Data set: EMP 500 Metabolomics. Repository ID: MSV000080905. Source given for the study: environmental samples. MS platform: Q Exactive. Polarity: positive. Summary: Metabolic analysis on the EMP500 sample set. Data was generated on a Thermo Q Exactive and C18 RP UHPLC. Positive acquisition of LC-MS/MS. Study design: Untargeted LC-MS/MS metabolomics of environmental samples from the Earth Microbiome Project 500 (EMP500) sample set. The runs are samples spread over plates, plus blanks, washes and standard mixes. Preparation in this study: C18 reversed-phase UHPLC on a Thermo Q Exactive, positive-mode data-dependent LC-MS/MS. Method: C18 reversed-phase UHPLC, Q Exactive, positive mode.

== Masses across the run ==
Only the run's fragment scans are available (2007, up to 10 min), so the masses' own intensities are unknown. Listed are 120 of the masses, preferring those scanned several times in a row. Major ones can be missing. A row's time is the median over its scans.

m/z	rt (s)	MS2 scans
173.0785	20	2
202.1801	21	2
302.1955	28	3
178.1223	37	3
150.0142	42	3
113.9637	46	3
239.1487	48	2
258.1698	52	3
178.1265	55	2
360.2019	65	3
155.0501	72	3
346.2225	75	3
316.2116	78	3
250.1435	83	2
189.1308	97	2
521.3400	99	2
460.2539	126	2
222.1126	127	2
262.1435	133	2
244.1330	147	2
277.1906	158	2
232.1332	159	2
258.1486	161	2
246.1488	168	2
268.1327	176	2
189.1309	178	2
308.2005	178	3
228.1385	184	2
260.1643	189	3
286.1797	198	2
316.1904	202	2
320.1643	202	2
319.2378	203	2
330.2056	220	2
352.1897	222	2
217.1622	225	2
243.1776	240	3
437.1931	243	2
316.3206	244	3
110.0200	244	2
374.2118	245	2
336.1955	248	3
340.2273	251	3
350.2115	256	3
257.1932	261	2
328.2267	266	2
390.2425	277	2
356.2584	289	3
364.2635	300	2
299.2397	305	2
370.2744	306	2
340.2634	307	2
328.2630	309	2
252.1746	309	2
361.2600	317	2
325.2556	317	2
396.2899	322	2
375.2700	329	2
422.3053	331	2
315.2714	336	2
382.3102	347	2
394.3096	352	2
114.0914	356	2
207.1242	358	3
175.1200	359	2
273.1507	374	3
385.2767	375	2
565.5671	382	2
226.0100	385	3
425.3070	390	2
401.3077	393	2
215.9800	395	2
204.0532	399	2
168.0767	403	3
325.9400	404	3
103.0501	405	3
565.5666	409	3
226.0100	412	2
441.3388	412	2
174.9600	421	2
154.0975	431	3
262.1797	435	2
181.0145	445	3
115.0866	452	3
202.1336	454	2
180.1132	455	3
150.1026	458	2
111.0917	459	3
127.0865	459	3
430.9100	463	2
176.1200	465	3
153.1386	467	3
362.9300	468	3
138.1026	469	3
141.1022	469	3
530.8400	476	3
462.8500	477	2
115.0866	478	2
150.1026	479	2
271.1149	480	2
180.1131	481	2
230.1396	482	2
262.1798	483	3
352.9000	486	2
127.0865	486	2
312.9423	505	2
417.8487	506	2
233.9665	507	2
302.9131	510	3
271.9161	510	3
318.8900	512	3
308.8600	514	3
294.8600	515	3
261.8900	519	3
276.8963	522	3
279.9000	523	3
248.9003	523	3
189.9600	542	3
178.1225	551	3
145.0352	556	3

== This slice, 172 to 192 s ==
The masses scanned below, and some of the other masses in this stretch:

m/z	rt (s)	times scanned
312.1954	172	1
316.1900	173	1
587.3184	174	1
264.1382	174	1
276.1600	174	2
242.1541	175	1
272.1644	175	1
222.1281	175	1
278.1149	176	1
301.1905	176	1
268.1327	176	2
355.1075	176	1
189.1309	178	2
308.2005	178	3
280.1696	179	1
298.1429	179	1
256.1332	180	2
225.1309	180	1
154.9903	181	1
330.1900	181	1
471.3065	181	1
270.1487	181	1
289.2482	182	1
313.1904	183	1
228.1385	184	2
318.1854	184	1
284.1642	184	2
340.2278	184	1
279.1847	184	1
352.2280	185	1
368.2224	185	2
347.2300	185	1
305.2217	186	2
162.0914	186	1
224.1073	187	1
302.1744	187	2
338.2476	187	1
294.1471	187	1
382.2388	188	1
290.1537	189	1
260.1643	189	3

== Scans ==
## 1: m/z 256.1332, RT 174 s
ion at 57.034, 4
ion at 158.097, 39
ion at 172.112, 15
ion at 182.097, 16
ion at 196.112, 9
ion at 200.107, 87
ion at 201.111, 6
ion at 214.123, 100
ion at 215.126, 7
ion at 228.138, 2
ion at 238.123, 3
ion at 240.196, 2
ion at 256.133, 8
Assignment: Ion formula C16H18NO2+; adduct and structure open.
Fragment ions:
- 158.097 C11H12N+
- 172.112 C12H14N+
- 182.097 C13H12N+
- 196.112 C14H14N+
- 200.107 C13H14NO+
- 214.123 C14H16NO+
- 256.133 precursor

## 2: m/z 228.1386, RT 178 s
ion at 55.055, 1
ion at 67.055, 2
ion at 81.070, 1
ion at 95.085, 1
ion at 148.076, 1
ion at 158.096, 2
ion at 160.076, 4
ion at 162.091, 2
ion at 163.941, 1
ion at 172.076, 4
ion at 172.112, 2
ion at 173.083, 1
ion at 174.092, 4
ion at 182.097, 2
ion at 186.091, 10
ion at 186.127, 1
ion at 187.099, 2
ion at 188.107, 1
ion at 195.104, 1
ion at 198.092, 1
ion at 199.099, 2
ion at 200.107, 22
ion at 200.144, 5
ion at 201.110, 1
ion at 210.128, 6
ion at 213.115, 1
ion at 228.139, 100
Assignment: Ion formula C15H18NO+; adduct and structure open.
Fragment ions:
- 67.055 C5H7+
- 81.070 C6H9+
- 148.076 C9H10NO+
- 158.096 C11H12N+
- 160.076 C10H10NO+
- 162.091 C10H12NO+
- 172.076 C11H10NO+
- 172.112 C12H14N+
- 174.092 C11H12NO+
- 182.097 C13H12N+
- 186.091 C12H12NO+
- 186.127 C13H16N+
- 187.099 C12H13NO+•
- 200.107 C13H14NO+
- 200.144 C14H18N+
- 210.128 C15H16N+
- 228.139 precursor

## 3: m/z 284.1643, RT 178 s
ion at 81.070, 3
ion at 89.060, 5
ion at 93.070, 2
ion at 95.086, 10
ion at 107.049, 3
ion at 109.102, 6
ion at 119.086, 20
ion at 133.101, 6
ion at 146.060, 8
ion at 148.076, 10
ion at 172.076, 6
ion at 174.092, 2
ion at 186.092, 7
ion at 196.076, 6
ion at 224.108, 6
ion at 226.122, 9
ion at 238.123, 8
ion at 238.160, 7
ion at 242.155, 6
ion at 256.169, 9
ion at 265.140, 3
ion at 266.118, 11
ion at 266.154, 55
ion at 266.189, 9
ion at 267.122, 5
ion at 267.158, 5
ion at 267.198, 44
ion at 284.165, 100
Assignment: Ion formula C18H22NO2+; adduct and structure open.
Fragment ions:
- 81.070 C6H9+
- 93.070 C7H9+
- 95.086 C7H11+
- 107.049 C7H7O+
- 109.102 C8H13+
- 119.086 C9H11+
- 133.101 C10H13+
- 146.060 C9H8NO+
- 148.076 C9H10NO+
- 172.076 C11H10NO+
- 174.092 C11H12NO+
- 186.092 C12H12NO+
- 196.076 C13H10NO+
- 224.108 C15H14NO+
- 226.122 C15H16NO+
- 238.123 C16H16NO+
- 238.160 C17H20N+
- 242.155 C16H20NO+
- 256.169 C17H22NO+
- 266.154 C18H20NO+
- 284.165 precursor

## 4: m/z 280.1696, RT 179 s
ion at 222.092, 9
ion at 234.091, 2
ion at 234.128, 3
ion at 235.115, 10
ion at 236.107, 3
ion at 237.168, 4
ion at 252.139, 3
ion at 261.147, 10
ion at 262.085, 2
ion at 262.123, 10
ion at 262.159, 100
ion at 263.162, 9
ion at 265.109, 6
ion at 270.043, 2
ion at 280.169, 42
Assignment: Best ion formula, uncertain: C19H22NO+.
Fragment ions:
- 222.092 C15H12NO+
- 262.159 C19H20N+
- 280.169 precursor

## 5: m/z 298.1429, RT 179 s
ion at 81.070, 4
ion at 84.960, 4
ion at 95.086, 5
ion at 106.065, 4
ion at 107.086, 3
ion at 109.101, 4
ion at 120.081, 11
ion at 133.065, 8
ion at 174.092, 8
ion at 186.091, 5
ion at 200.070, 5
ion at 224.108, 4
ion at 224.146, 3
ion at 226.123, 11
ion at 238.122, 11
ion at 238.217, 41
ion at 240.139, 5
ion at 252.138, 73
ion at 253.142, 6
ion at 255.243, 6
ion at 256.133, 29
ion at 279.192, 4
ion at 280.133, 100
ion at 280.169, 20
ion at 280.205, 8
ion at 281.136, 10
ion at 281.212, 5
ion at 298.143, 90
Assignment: Ion formula C16H21NNaO3+; adduct and structure open. Another ion of the same compound would help confirm this.

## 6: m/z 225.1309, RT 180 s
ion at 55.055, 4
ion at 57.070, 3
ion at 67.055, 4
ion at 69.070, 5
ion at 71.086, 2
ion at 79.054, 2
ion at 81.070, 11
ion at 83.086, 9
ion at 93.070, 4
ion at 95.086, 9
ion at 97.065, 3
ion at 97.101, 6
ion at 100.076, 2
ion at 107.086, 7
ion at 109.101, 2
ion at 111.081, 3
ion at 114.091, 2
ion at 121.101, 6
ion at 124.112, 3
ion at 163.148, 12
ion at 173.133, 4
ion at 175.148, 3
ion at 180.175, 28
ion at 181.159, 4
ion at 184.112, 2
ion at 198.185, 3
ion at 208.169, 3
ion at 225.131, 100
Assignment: Best ion formula, uncertain: C13H21OS+. This scan alone may not settle the call.
Fragment ions:
- 55.055 C4H7+
- 57.070 C4H9+
- 67.055 C5H7+
- 69.070 C5H9+
- 71.086 C5H11+
- 79.054 C6H7+
- 81.070 C6H9+
- 83.086 C6H11+
- 93.070 C7H9+
- 95.086 C7H11+
- 97.065 C6H9O+
- 97.101 C7H13+
- 107.086 C8H11+
- 109.101 C8H13+
- 111.081 C7H11O+
- 121.101 C9H13+
- 163.148 C12H19+
- 173.133 C13H17+
- 175.148 C13H19+
- 181.159 C12H21O+
- 225.131 precursor

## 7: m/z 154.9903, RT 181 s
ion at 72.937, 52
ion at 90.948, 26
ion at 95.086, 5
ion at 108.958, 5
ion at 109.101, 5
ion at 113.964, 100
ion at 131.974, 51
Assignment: Likely inorganic or metal-containing ion.

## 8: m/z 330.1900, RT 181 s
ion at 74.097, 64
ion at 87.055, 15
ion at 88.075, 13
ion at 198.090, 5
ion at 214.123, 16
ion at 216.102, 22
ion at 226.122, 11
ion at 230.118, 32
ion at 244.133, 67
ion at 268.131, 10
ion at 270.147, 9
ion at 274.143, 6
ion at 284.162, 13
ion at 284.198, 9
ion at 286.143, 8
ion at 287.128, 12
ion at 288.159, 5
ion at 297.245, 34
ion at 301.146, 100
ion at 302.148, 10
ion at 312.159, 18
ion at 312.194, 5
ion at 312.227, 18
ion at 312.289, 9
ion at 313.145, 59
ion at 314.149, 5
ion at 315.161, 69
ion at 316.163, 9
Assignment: Low-mass fragments fit 88.075 C4H10NO+, 87.055 C3H7N2O+, 74.097 C4H12N+. No formula scored well. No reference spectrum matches.

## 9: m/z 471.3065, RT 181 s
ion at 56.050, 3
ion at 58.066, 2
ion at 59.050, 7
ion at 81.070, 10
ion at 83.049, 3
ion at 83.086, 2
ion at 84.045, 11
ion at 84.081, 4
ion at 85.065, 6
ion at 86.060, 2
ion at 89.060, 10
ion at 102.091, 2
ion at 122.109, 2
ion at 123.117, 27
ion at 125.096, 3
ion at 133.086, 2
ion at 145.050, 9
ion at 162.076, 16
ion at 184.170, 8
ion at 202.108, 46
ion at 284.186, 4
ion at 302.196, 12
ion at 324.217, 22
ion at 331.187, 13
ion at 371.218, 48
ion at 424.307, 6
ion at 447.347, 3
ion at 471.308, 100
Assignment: Best ion formula, uncertain: C24H43N2O7+.
Fragment ions:
- 56.050 C3H6N+
- 59.050 C3H7O+
- 81.070 C6H9+
- 83.049 C5H7O+
- 83.086 C6H11+
- 84.045 C4H6NO+
- 84.081 C5H10N+
- 85.065 C5H9O+
- 102.091 C5H12NO+
- 123.117 C9H15+
- 125.096 C8H13O+
- 145.050 C6H9O4+
- 162.076 C6H12NO4+
- 184.170 C11H22NO+
- 202.108 C9H16NO4+
- 284.186 C15H26NO4+
- 302.196 C15H28NO5+
- 324.217 C18H30NO4+
- 331.187 C15H27N2O6+
- 371.218 C18H31N2O6+
- 471.308 precursor

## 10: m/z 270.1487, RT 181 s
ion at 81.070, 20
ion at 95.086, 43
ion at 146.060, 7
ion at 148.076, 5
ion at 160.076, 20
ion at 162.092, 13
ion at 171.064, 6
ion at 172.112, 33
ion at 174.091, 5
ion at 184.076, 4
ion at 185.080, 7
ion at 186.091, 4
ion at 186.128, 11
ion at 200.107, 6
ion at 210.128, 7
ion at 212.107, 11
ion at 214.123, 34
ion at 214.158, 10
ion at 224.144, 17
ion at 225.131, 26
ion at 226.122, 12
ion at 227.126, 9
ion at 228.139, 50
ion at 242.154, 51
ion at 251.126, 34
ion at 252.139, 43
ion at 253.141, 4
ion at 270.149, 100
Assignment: Ion formula C17H20NO2+; adduct and structure open.
Fragment ions:
- 81.070 C6H9+
- 95.086 C7H11+
- 146.060 C9H8NO+
- 148.076 C9H10NO+
- 160.076 C10H10NO+
- 162.092 C10H12NO+
- 172.112 C12H14N+
- 174.091 C11H12NO+
- 184.076 C12H10NO+
- 186.091 C12H12NO+
- 186.128 C13H16N+
- 200.107 C13H14NO+
- 210.128 C15H16N+
- 212.107 C14H14NO+
- 214.123 C14H16NO+
- 224.144 C16H18N+
- 226.122 C15H16NO+
- 228.139 C15H18NO+
- 242.154 C16H20NO+
- 252.139 C17H18NO+
- 270.149 precursor

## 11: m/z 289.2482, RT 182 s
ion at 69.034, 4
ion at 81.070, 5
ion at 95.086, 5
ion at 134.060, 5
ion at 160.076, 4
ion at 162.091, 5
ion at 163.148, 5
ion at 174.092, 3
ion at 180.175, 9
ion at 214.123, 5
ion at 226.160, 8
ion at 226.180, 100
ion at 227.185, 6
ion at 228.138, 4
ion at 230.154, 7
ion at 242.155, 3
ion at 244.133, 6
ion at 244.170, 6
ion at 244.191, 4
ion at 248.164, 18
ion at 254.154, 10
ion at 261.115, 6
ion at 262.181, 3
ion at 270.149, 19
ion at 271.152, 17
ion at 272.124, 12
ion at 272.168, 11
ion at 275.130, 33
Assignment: Best ion formula, uncertain: C15H33N2O3+. This scan alone may not settle the call.

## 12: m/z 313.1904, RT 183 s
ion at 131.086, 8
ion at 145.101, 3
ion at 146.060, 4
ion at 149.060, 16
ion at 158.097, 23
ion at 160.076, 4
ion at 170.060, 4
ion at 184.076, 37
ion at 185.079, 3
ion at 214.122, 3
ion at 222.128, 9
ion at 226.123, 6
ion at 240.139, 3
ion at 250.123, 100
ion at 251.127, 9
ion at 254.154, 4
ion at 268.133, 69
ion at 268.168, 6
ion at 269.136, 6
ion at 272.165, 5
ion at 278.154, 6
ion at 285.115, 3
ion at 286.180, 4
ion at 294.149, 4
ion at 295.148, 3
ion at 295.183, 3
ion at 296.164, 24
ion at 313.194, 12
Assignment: Formula only (level 4): ion C19H25N2O2+; adduct uncertain.
Fragment ions:
- 131.086 C10H11+
- 149.060 C9H9O2+
- 158.097 C11H12N+
- 170.060 C11H8NO+
- 184.076 C12H10NO+
- 222.128 C16H16N+
- 226.123 C15H16NO+
- 250.123 C17H16NO+
- 254.154 C17H20NO+
- 268.133 C17H18NO2+
- 272.165 C17H22NO2+
- 278.154 C19H20NO+
- 296.164 C19H22NO2+
- 313.194 precursor

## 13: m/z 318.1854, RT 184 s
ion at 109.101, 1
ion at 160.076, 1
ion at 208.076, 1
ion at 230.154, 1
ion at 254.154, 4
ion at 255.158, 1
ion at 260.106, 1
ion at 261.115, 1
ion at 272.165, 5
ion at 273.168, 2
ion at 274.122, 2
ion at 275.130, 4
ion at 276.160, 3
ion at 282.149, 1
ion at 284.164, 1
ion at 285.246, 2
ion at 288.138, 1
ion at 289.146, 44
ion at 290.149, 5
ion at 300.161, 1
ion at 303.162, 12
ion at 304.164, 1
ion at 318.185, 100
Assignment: Likely formula C22H23NO ([M+H]+, ion C22H24NO+).
Fragment ions:
- 254.154 C17H20NO+
- 289.146 C20H19NO+•
- 303.162 C21H21NO+•
- 318.185 precursor

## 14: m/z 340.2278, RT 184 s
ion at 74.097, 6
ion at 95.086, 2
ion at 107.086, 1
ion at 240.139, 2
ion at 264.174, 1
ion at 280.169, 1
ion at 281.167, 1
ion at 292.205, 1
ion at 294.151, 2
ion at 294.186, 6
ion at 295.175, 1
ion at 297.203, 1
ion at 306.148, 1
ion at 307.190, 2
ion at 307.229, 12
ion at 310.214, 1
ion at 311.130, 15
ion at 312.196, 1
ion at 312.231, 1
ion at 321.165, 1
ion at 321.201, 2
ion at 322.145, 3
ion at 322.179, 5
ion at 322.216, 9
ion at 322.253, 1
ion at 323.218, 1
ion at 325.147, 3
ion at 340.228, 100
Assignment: Best ion formula, uncertain: C22H30NO2+. This scan alone may not settle the call.

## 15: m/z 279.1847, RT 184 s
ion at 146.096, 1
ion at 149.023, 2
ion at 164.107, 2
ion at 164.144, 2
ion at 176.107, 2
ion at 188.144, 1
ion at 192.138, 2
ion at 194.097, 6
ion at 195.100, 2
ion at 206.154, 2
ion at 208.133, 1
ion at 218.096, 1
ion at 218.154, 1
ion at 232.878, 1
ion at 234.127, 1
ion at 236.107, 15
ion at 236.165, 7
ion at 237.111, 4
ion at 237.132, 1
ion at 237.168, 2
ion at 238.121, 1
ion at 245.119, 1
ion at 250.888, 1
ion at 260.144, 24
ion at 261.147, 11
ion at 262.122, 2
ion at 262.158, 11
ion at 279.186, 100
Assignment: Losses from the precursor: NH3 to 262.158. Low-mass fragments fit 164.144 C11H18N+. No formula scored well. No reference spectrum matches.

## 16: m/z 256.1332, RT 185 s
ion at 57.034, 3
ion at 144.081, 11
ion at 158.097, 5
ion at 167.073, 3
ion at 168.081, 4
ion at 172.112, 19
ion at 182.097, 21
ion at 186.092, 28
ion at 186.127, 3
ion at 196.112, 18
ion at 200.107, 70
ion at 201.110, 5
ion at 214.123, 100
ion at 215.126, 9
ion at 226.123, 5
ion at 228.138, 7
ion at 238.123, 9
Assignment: Likely formula C16H17NO2 ([M+H]+, ion C16H18NO2+).
Fragment ions:
- 144.081 C10H10N+
- 158.097 C11H12N+
- 172.112 C12H14N+
- 182.097 C13H12N+
- 186.092 C12H12NO+
- 196.112 C14H14N+
- 200.107 C13H14NO+
- 214.123 C14H16NO+
- 226.123 C15H16NO+
- 228.138 C15H18NO+
- 238.123 C16H16NO+

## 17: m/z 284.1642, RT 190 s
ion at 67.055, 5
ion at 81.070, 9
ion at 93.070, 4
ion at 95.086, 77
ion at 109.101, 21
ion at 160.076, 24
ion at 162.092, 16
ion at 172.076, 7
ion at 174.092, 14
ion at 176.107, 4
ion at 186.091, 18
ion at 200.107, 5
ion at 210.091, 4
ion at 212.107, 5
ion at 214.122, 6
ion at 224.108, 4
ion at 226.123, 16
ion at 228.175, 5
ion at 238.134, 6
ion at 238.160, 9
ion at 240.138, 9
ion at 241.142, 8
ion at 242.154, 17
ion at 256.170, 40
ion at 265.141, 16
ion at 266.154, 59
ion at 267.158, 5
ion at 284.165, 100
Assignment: Ion formula C18H22NO2+; adduct and structure open.
Fragment ions:
- 67.055 C5H7+
- 81.070 C6H9+
- 93.070 C7H9+
- 95.086 C7H11+
- 109.101 C8H13+
- 160.076 C10H10NO+
- 162.092 C10H12NO+
- 172.076 C11H10NO+
- 174.092 C11H12NO+
- 176.107 C11H14NO+
- 186.091 C12H12NO+
- 200.107 C13H14NO+
- 210.091 C14H12NO+
- 212.107 C14H14NO+
- 214.122 C14H16NO+
- 224.108 C15H14NO+
- 226.123 C15H16NO+
- 228.175 C16H22N+
- 238.160 C17H20N+
- 240.138 C16H18NO+
- 242.154 C16H20NO+
- 256.170 C17H22NO+
- 266.154 C18H20NO+
- 284.165 precursor

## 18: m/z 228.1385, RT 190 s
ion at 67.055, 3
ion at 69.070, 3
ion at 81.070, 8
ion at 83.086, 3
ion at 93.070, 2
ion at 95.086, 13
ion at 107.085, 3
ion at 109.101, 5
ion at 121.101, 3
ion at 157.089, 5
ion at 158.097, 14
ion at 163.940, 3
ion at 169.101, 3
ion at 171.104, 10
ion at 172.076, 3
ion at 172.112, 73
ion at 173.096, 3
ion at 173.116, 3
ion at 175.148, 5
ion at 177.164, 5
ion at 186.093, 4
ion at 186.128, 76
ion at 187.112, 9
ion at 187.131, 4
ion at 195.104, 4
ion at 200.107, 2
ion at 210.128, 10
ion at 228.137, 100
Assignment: Ion formula C15H18NO+; adduct and structure open.
Fragment ions:
- 81.070 C6H9+
- 83.086 C6H11+
- 95.086 C7H11+
- 109.101 C8H13+
- 121.101 C9H13+
- 158.097 C11H12N+
- 169.101 C13H13+
- 171.104 C12H13N+•
- 172.076 C11H10NO+
- 172.112 C12H14N+
- 173.096 C12H13O+
- 186.128 C13H16N+
- 187.112 C13H15O+
- 210.128 C15H16N+
- 228.137 precursor

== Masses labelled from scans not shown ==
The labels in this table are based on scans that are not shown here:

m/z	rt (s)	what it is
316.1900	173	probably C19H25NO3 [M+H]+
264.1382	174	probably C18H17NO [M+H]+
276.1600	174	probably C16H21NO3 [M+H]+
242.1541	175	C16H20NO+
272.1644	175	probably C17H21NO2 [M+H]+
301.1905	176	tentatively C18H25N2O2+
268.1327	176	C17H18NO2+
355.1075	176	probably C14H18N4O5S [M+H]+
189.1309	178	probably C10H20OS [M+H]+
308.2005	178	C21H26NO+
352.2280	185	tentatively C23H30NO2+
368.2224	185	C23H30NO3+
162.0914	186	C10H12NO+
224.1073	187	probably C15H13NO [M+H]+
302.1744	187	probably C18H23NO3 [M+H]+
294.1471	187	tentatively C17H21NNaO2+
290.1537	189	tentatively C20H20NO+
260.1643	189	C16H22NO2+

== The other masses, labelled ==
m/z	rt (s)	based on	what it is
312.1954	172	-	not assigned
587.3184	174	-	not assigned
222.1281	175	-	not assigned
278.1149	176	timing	probably [M+Na]+ of the molecule that gives 256.1332 (C16H17NO2)
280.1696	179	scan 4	tentatively C19H22NO+
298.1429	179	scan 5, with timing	probably [M+Na]+ of the molecule that gives 276.1600 (C16H21NO3)
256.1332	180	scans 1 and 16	probably C16H17NO2 [M+H]+
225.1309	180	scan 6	tentatively C13H21OS+
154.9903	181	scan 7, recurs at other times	probably an inorganic or metal-containing ion (perhaps background, or a peak's tail)
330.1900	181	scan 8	not assigned
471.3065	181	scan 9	tentatively C24H43N2O7+
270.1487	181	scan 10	C17H20NO2+
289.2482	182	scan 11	tentatively C15H33N2O3+
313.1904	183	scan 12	C19H25N2O2+
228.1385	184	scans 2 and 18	C15H18NO+
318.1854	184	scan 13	probably C22H23NO [M+H]+
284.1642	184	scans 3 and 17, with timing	probably [M+H-H2O]+ of the molecule that gives 302.1744 (C18H23NO3)
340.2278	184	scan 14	tentatively C22H30NO2+
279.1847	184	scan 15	not assigned
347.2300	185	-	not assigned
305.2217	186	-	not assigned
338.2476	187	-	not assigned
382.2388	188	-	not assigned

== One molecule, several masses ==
- At 174 s, 2 masses probably come from one molecule, C16H21NO3: 276.1600 [M+H]+ and 298.1429 [M+Na]+.
- At 180 s, 2 masses probably come from one molecule, C16H17NO2: 256.1332 [M+H]+ and 278.1149 [M+Na]+.
- At 187 s, 2 masses probably come from one molecule, C18H23NO3: 302.1744 [M+H]+ and 284.1642 [M+H-H2O]+.